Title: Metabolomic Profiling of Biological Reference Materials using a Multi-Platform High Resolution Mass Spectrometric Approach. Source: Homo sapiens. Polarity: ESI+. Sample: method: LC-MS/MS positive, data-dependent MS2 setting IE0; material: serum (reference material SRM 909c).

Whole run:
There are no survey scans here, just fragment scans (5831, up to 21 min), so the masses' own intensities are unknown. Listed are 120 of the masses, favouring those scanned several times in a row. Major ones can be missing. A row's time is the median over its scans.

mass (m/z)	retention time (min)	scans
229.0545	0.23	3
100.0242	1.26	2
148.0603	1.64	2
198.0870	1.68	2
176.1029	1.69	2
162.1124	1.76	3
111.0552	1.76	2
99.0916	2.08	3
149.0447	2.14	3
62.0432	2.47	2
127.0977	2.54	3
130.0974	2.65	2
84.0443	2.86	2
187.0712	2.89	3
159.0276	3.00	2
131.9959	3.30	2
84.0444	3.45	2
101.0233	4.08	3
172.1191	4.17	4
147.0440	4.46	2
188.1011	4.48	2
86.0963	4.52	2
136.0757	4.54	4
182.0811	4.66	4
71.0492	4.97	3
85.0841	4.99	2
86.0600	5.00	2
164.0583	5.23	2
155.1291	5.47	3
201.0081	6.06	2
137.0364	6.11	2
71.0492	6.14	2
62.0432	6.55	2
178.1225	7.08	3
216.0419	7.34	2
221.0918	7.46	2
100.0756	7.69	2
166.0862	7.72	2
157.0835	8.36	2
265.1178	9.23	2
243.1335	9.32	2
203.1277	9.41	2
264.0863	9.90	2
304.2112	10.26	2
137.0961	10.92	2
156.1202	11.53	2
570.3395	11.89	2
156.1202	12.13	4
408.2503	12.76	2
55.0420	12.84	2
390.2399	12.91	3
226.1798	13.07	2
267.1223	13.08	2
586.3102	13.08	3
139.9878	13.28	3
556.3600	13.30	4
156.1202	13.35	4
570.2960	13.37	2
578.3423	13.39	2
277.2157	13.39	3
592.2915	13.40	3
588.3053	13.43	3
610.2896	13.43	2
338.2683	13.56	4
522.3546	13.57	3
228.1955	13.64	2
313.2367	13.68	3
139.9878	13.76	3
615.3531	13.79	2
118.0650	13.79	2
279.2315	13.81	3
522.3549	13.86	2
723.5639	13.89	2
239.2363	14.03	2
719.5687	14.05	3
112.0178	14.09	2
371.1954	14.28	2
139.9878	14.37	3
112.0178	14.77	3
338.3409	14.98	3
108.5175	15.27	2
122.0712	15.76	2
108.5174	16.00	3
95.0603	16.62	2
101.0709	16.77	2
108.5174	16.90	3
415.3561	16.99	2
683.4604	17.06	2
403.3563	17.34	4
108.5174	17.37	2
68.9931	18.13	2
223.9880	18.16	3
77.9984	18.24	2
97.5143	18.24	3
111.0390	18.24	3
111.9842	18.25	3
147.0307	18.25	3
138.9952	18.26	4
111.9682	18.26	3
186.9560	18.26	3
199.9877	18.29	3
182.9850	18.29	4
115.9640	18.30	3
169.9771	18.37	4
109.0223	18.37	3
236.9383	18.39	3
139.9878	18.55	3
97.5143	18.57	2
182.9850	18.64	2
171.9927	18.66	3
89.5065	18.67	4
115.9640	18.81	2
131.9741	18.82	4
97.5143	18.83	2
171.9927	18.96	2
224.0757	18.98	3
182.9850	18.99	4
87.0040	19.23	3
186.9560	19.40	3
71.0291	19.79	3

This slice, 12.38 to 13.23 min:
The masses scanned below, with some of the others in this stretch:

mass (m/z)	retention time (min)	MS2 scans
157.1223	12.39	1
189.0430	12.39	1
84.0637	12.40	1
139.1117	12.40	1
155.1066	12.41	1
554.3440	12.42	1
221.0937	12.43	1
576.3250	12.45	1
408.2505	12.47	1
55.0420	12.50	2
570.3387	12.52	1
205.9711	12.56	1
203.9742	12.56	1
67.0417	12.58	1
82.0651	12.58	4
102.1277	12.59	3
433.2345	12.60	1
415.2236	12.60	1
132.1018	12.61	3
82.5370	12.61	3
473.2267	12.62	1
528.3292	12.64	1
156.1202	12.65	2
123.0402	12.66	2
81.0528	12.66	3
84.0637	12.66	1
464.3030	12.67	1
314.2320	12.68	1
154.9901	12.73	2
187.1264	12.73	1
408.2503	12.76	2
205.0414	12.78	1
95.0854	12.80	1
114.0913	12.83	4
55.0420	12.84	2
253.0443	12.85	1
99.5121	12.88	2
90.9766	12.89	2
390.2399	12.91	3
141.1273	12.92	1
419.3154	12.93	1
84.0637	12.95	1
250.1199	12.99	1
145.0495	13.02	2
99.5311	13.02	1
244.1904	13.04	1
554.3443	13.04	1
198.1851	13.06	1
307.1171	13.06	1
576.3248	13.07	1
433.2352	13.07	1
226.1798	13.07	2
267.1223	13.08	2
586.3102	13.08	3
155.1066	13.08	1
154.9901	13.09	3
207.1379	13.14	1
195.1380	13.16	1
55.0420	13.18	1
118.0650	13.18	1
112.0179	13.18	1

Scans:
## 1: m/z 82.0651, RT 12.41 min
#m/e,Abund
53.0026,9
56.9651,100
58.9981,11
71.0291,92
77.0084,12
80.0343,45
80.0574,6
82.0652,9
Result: Ion formula C5H8N+; adduct and structure open. Another ion of the same compound would help confirm this. Some main peaks are unassigned, so the spectrum may be mixed.

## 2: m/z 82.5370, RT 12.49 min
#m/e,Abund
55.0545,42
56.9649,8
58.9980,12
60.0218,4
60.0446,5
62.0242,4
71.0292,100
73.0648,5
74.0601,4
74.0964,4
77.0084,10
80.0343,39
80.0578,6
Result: Unassigned.

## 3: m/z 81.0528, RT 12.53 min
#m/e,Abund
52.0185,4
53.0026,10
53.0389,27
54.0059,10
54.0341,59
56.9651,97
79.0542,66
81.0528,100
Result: Unknown.

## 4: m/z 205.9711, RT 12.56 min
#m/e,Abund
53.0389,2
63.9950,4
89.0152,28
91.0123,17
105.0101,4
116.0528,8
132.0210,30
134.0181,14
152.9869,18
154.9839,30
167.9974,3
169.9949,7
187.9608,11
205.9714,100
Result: Ion formula C5H9Cl3NO+; adduct and structure open. The selected precursor is its M+2 isotope peak.

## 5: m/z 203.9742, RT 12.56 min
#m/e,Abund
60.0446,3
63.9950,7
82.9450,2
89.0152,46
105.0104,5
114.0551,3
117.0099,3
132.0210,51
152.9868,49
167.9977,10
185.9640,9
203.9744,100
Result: C5H9Cl3NO+; most likely C5H8Cl3NO as [M+H]+. No structure assigned. Confidence 0.80.
Fragment ions:
- 60.0446 C2H6NO+
- 63.9950 CH3ClN+
- 82.9450 CHCl2+
- 89.0152 C4H6Cl+
- 105.0104 C4H6ClO+ (loss of CH3Cl2N)
- 152.9868 C5H7Cl2O+ (loss of H2ClN)
- 167.9977 C5H8Cl2NO+ (loss of HCl)
- 185.9640 C5H7Cl3N+ (loss of H2O)
- 203.9744 precursor

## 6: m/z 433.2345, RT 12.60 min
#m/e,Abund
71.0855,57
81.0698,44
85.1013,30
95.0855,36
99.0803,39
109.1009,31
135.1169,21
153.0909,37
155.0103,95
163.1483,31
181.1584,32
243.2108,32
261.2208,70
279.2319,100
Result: Ion formula probably C21H38O7P+. Another ion of the same compound would help confirm this. Confidence 0.63.
Fragment ions:
- 71.0855 C5H11+
- 81.0698 C6H9+
- 85.1013 C6H13+
- 95.0855 C7H11+
- 99.0803 C6H11O+
- 109.1009 C8H13+
- 135.1169 C10H15+
- 153.0909 C9H13O2+
- 155.0103 C3H8O5P+
- 163.1483 C12H19+
- 181.1584 C12H21O+
- 243.2108 C18H27+
- 261.2208 C18H29O+
- 279.2319 C18H31O2+

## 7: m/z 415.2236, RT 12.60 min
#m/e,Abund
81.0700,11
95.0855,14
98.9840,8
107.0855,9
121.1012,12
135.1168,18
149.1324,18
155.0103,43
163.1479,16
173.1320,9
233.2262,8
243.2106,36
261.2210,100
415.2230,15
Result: Candidate ion formulas, none certain: C21H36O6P+ 0.68; C26H32NaO3+ 0.10. If C21H36O6P+: fragment formulas: 261.2210 C18H29O+, 243.2106 C18H27+, 233.2262 C17H29+, 173.1320 C13H17+, 163.1479 C12H19+, 155.0103 C3H8O5P+, 149.1324 C11H17+, 135.1168 C10H15+, 121.1012 C9H13+, 107.0855 C8H11+, 98.9840 H4O4P+, 95.0855 C7H11+, 81.0700 C6H9+.

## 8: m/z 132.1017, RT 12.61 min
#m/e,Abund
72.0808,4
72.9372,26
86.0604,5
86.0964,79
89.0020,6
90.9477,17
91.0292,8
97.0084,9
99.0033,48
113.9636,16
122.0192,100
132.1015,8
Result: C6H14NO2+; most likely C6H13NO2 as [M+H]+. No structure assigned. Some main peaks are unassigned, so the spectrum may be mixed.

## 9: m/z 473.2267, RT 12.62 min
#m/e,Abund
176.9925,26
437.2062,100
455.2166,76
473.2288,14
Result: Tentatively the lipid LPA 18:2;O (C21H39O8P, [M+Na]+). Another ion of the same compound would help confirm this. Confidence 0.66.
Fragment ions:
- 176.9925 C3H7NaO5P+
- 455.2166 C21H37NaO7P+ (loss of H2O)
- 473.2288 precursor

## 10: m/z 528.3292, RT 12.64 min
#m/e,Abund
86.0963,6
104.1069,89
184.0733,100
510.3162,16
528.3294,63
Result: Tentatively the lipid LPC 16:0;O2 (C24H50NO9P, [M+H]+). Confidence 0.87.
Fragment ions:
- 86.0963 C5H12N+
- 104.1069 C5H14NO+
- 184.0733 C5H15NO4P+
- 528.3294 precursor

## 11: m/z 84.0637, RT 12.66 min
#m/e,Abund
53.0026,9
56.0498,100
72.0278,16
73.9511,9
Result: C4H7N2+; most likely C4H6N2 as [M+H]+. No structure assigned. The selected precursor is its M+1 isotope peak. Confidence 0.75.

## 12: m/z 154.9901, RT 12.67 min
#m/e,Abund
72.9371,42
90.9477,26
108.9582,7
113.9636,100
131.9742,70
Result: Likely inorganic or metal-containing ion. Confidence 0.80.

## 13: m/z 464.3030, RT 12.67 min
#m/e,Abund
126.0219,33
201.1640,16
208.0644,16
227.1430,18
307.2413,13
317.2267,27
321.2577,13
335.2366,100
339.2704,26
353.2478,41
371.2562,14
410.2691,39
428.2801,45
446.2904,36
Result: Not annotated.

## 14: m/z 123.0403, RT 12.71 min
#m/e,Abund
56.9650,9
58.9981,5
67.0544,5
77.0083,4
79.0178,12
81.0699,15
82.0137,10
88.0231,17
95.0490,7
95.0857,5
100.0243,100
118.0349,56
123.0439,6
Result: Probably not a sample metabolite as such: magnesium adduct ion, MgC4H7N2O+. Confidence 0.92.

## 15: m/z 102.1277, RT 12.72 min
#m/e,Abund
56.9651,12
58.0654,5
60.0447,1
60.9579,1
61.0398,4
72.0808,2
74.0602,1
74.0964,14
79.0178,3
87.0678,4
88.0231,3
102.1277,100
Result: [M+H]+ of C6H15N, probably Triethylamine, CCN(CC)CC.

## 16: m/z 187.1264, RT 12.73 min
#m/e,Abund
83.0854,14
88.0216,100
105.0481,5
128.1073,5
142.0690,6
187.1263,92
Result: [M+H]+ of C9H18N2S, probably 3-cyclohexyl-1,1-dimethylthiourea, CN(C)C(=S)NC1CCCCC1. Confidence 0.75.
Fragment ions:
- 83.0854 C6H11+
- 88.0216 C3H6NS+ (loss of C6H13N)
- 105.0481 C3H9N2S+ (loss of C6H10)
- 142.0690 C7H12NS+ (loss of C2H7N)
- 187.1263 precursor
Ranked candidates for C9H18N2S [M+H]+:
- 3-cyclohexyl-1,1-dimethylthiourea, CN(C)C(=S)NC1CCCCC1 (75%)
- other (25%)

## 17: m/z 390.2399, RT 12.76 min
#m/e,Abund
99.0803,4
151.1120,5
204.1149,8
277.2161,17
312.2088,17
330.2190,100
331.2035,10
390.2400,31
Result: Candidate ion formulas, none certain: C19H37NO5P+ 0.14. Losses from the precursor: C2H4O2 to 330.2190. Fragments with one fitting formula: 151.1120 C10H15O+.

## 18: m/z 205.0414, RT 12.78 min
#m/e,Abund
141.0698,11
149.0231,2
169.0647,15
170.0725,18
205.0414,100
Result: Ion formula C12H10ClO+; adduct and structure open. Confidence 1.00.
Fragment ions:
- 141.0698 C11H9+ (loss of CHClO)
- 169.0647 C12H9O+ (loss of HCl)
- 170.0725 C12H10O+•
- 205.0414 precursor

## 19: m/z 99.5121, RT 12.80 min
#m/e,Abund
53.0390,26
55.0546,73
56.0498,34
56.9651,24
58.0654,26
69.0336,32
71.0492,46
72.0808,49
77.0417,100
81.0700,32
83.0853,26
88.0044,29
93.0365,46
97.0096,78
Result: Not annotated.

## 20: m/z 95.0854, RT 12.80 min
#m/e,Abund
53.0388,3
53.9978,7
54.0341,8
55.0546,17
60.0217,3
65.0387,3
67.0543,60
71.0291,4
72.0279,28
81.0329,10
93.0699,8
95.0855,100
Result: Ion formula probably C7H11+. Possibly formed in the source. Confidence 0.90.
Fragment ions:
- 53.0388 C4H5+ (loss of C3H6)
- 55.0546 C4H7+ (loss of C3H4)
- 65.0387 C5H5+ (loss of C2H6)
- 67.0543 C5H7+ (loss of C2H4)
- 95.0855 precursor

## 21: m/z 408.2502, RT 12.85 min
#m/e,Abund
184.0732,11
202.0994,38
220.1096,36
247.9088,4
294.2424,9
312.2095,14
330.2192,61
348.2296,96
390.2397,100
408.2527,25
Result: Candidate ion formulas, none certain: C19H39NO6P+ 0.75; C24H35NNaO3+ 0.11. If right, neutral C19H38NO6P, [M+H]+. If C19H39NO6P+: fragments: 390.2397 C19H37NO5P+, 348.2296 C17H35NO4P+, 330.2192 C17H33NO3P+, 294.2424 C18H32NO2+, 220.1096 C9H19NO3P+, 184.0732 C5H15NO4P+. Losses from the precursor: H2O to 390.2397, C2H4O2 to 348.2296.

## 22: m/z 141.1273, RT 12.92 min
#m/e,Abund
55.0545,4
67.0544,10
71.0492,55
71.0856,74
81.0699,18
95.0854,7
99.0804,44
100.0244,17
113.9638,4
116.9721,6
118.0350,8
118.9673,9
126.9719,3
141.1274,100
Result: C9H17O+; most likely C9H16O as [M+H]+. No structure assigned. Confidence 0.74.
Fragment ions:
- 55.0545 C4H7+ (loss of C5H10O)
- 67.0544 C5H7+ (loss of C4H10O)
- 71.0492 C4H7O+ (loss of C5H10)
- 71.0856 C5H11+ (loss of C4H6O)
- 81.0699 C6H9+ (loss of C3H8O)
- 95.0854 C7H11+ (loss of C2H6O)
- 99.0804 C6H11O+ (loss of C3H6)
- 141.1274 precursor

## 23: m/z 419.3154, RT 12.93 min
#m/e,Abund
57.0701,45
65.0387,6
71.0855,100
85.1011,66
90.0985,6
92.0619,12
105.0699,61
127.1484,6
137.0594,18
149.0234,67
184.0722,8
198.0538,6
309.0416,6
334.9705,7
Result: C26H43O4+; most likely C26H42O4 as [M+H]+. No structure assigned. Confidence 0.93. Class: Benzene and substituted derivatives.
Fragment ions:
- 57.0701 C4H9+
- 65.0387 C5H5+
- 71.0855 C5H11+
- 85.1011 C6H13+
- 92.0619 C7H8+•
- 105.0699 C8H9+
- 127.1484 C9H19+
- 137.0594 C8H9O2+
- 149.0234 C8H5O3+

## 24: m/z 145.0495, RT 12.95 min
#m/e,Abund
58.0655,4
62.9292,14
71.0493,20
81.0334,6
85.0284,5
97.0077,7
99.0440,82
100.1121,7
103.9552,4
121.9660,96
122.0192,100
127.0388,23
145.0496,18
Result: Ion formula C6H9O4+; adduct and structure open. Some main peaks are unassigned, so the spectrum may be mixed.

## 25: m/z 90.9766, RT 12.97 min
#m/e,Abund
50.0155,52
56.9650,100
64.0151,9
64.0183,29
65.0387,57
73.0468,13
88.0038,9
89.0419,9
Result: Unassigned.

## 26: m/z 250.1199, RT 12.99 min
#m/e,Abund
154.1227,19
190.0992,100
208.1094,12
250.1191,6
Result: Ion formula probably C11H21ClNO3+. Confidence 0.80. Class: Carboxylic acids and derivatives.
Fragment ions:
- 154.1227 C9H16NO+ (loss of C2H5ClO2)
- 190.0992 C9H17ClNO+ (loss of C2H4O2)
- 208.1094 C9H19ClNO2+ (loss of C2H2O)
- 250.1191 precursor

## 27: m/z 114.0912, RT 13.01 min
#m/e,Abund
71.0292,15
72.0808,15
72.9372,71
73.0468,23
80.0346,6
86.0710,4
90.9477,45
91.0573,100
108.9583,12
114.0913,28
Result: Ion formula C6H12NO+; adduct and structure open. Another ion of the same compound would help confirm this. Some main peaks are unassigned, so the spectrum may be mixed.

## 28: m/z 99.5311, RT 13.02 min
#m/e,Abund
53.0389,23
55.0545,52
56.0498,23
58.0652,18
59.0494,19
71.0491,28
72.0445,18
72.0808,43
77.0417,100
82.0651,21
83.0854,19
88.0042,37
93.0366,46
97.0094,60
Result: Unknown.

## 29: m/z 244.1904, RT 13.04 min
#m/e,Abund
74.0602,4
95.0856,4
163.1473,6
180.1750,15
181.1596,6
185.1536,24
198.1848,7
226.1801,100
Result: C13H26NO3+; most likely C13H25NO3 as [M+H]+. No structure assigned. Confidence 0.95.
Fragment ions:
- 74.0602 C3H8NO+
- 95.0856 C7H11+
- 163.1473 C12H19+
- 180.1750 C12H22N+ (loss of CH2O2 + H2O)
- 185.1536 C11H21O2+ (loss of C2H5NO)
- 198.1848 C12H24NO+ (loss of CH2O2)
- 226.1801 C13H24NO2+ (loss of H2O)

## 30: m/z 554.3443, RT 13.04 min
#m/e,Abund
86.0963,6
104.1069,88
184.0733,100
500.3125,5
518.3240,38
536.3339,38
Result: Tentatively the lipid PC 18:0;O (C26H52NO9P, [M+H]+). Confidence 0.90.
Fragment ions:
- 86.0963 C5H12N+
- 104.1069 C5H14NO+
- 184.0733 C5H15NO4P+
- 500.3125 C26H47NO6P+ (loss of 3 H2O)
- 518.3240 C26H49NO7P+ (loss of 2 H2O)
- 536.3339 C26H51NO8P+ (loss of H2O)

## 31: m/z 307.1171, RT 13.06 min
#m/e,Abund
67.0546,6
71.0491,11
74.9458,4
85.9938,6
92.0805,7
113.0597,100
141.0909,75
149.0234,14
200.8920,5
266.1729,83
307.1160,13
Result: Ion formula probably C14H20NaO6+. Confidence 0.52.
Fragment ions:
- 67.0546 C5H7+
- 71.0491 C4H7O+
- 113.0597 C6H9O2+
- 141.0909 C8H13O2+
- 149.0234 C8H5O3+
- 307.1160 precursor

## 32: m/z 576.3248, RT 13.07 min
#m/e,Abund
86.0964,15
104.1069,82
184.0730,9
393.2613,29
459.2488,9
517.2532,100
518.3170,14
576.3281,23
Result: Appears at about the same time as scan 30, and the two masses fit one molecule, C26H52NO9P, as [M+H]+ there and [M+Na]+ here. The ion is then C26H52NNaO9P+.
Fragment ions:
- 86.0964 C5H12N+
- 104.1069 C5H14NO+
- 393.2613 C21H38NaO5+
- 517.2532 C23H43NaO9P+ (loss of C3H9N)
- 576.3281 precursor
Ranked candidates for C26H52NO9P [M+Na]+:
- CC(=O)OC(COCCCCCCCCCCCCCCCC(=O)O)COP(=O)([O-])OCC[N+](C)(C)C (6%)
- other (94%)

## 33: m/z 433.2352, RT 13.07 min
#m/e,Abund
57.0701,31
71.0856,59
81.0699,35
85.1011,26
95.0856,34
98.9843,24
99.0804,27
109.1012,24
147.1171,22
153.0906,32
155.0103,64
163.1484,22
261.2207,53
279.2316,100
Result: Candidate ion formulas, none certain: C21H38O7P+ 0.53. If right, neutral C21H37O7P, [M+H]+. If C21H38O7P+: assigned product ions: 279.2316 C18H31O2+, 261.2207 C18H29O+, 163.1484 C12H19+, 155.0103 C3H8O5P+, 153.0906 C9H13O2+, 147.1171 C11H15+, 109.1012 C8H13+, 99.0804 C6H11O+, 98.9843 H4O4P+, 95.0856 C7H11+, 85.1011 C6H13+, 81.0699 C6H9+, 71.0856 C5H11+, 57.0701 C4H9+.

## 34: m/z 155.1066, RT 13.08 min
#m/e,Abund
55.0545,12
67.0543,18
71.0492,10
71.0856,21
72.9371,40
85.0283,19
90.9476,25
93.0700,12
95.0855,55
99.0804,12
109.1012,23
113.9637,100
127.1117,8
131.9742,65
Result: C9H15O2+; most likely C9H14O2 as [M+H]+. No structure assigned. Some main peaks are unassigned, so the spectrum may be mixed.

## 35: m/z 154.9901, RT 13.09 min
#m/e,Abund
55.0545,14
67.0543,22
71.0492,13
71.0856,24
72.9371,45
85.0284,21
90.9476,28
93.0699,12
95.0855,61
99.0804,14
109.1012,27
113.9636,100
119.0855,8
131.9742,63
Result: Probably not a sample metabolite as such: iron adduct ion, FeC4H7N2O+. Confidence 0.95.

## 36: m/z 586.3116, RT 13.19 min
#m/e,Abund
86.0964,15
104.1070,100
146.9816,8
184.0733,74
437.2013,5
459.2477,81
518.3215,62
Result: Candidate ion formulas, none certain: C31H44N3O8+ 0.30. Fragments with one fitting formula: 104.1070 C5H14NO+, 86.0964 C5H12N+. Often a marker: 104.1070 (choline); isomers are possible.

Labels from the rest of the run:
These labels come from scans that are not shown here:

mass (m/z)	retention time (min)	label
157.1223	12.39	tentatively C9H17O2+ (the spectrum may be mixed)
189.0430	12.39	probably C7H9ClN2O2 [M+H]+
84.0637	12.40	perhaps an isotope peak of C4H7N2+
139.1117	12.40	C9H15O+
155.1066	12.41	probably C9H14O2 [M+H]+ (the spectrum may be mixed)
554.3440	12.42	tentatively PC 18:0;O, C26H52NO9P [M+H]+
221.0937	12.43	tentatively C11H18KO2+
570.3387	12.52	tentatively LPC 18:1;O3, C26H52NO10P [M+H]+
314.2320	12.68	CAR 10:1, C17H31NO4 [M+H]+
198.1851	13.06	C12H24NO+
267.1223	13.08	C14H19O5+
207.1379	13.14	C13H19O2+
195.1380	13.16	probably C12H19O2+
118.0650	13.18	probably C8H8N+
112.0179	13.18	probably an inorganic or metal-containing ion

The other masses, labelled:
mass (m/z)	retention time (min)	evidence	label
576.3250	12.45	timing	probably [M+Na]+ of the molecule that gives 554.3440 (tentatively PC 18:0;O)
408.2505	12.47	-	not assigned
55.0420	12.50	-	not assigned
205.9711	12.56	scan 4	perhaps an isotope peak of C5H9Cl3NO+
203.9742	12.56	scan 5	probably C5H8Cl3NO [M+H]+
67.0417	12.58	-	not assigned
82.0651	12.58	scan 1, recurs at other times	probably C5H8N+ (the spectrum may be mixed) (perhaps background, or a peak's tail)
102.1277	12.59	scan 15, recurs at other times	likely Triethylamine, C6H15N [M+H]+, usually a lab contaminant (perhaps background, or a peak's tail)
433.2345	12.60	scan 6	tentatively C21H38O7P+
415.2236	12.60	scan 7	not assigned
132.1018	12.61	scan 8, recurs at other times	probably C6H13NO2 [M+H]+ (the spectrum may be mixed) (perhaps background, or a peak's tail)
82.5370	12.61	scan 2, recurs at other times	not assigned (perhaps background, or a peak's tail)
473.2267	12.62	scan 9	tentatively LPA 18:2;O, C21H39O8P [M+Na]+
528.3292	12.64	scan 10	tentatively LPC 16:0;O2, C24H50NO9P [M+H]+
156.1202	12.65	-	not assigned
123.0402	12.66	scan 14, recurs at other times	probably a magnesium adduct ion (perhaps background, or a peak's tail)
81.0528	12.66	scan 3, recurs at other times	not assigned (perhaps background, or a peak's tail)
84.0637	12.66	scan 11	perhaps an isotope peak of C4H7N2+
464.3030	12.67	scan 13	not assigned
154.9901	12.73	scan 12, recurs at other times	probably an inorganic or metal-containing ion (perhaps background, or a peak's tail)
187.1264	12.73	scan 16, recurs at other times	likely 3-cyclohexyl-1,1-dimethylthiourea, C9H18N2S [M+H]+ (perhaps background, or a peak's tail)
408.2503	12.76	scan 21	not assigned
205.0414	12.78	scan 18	C12H10ClO+
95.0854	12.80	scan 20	tentatively C7H11+
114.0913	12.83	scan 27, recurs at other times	probably C6H12NO+ (the spectrum may be mixed) (perhaps background, or a peak's tail)
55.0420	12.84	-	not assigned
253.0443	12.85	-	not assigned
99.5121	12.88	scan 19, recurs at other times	not assigned (perhaps background, or a peak's tail)
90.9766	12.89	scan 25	not assigned
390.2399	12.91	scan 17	not assigned
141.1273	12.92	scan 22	probably C9H16O [M+H]+
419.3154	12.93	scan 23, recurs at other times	probably C26H42O4 [M+H]+ (perhaps background, or a peak's tail)
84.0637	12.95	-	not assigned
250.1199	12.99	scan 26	tentatively C11H21ClNO3+
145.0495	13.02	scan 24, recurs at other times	probably C6H9O4+ (the spectrum may be mixed) (perhaps background, or a peak's tail)
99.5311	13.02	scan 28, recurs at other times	not assigned (perhaps background, or a peak's tail)
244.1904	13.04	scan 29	probably C13H25NO3 [M+H]+
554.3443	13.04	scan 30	tentatively PC 18:0;O, C26H52NO9P [M+H]+
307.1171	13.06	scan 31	tentatively C14H20NaO6+
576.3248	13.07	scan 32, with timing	probably [M+Na]+ of the molecule that gives 554.3443 (tentatively PC 18:0;O)
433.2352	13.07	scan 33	not assigned
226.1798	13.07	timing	probably [M+H-H2O]+ of the molecule that gives 244.1904 (C13H25NO3)
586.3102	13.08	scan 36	not assigned
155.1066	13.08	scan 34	probably C9H14O2 [M+H]+ (the spectrum may be mixed)
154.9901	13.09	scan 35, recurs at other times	probably an iron adduct ion (perhaps background, or a peak's tail)
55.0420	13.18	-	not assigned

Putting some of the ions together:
- At 12.42 min, 2 masses probably come from one molecule, tentatively PC 18:0;O (C26H52NO9P): 554.3440 [M+H]+ and 576.3250 [M+Na]+.
- At 13.04 min, 2 masses probably come from one molecule, C13H25NO3: 244.1904 [M+H]+ and 226.1798 [M+H-H2O]+.
- At 13.04 min, 2 masses probably come from one molecule, tentatively PC 18:0;O (C26H52NO9P): 554.3443 [M+H]+ and 576.3248 [M+Na]+.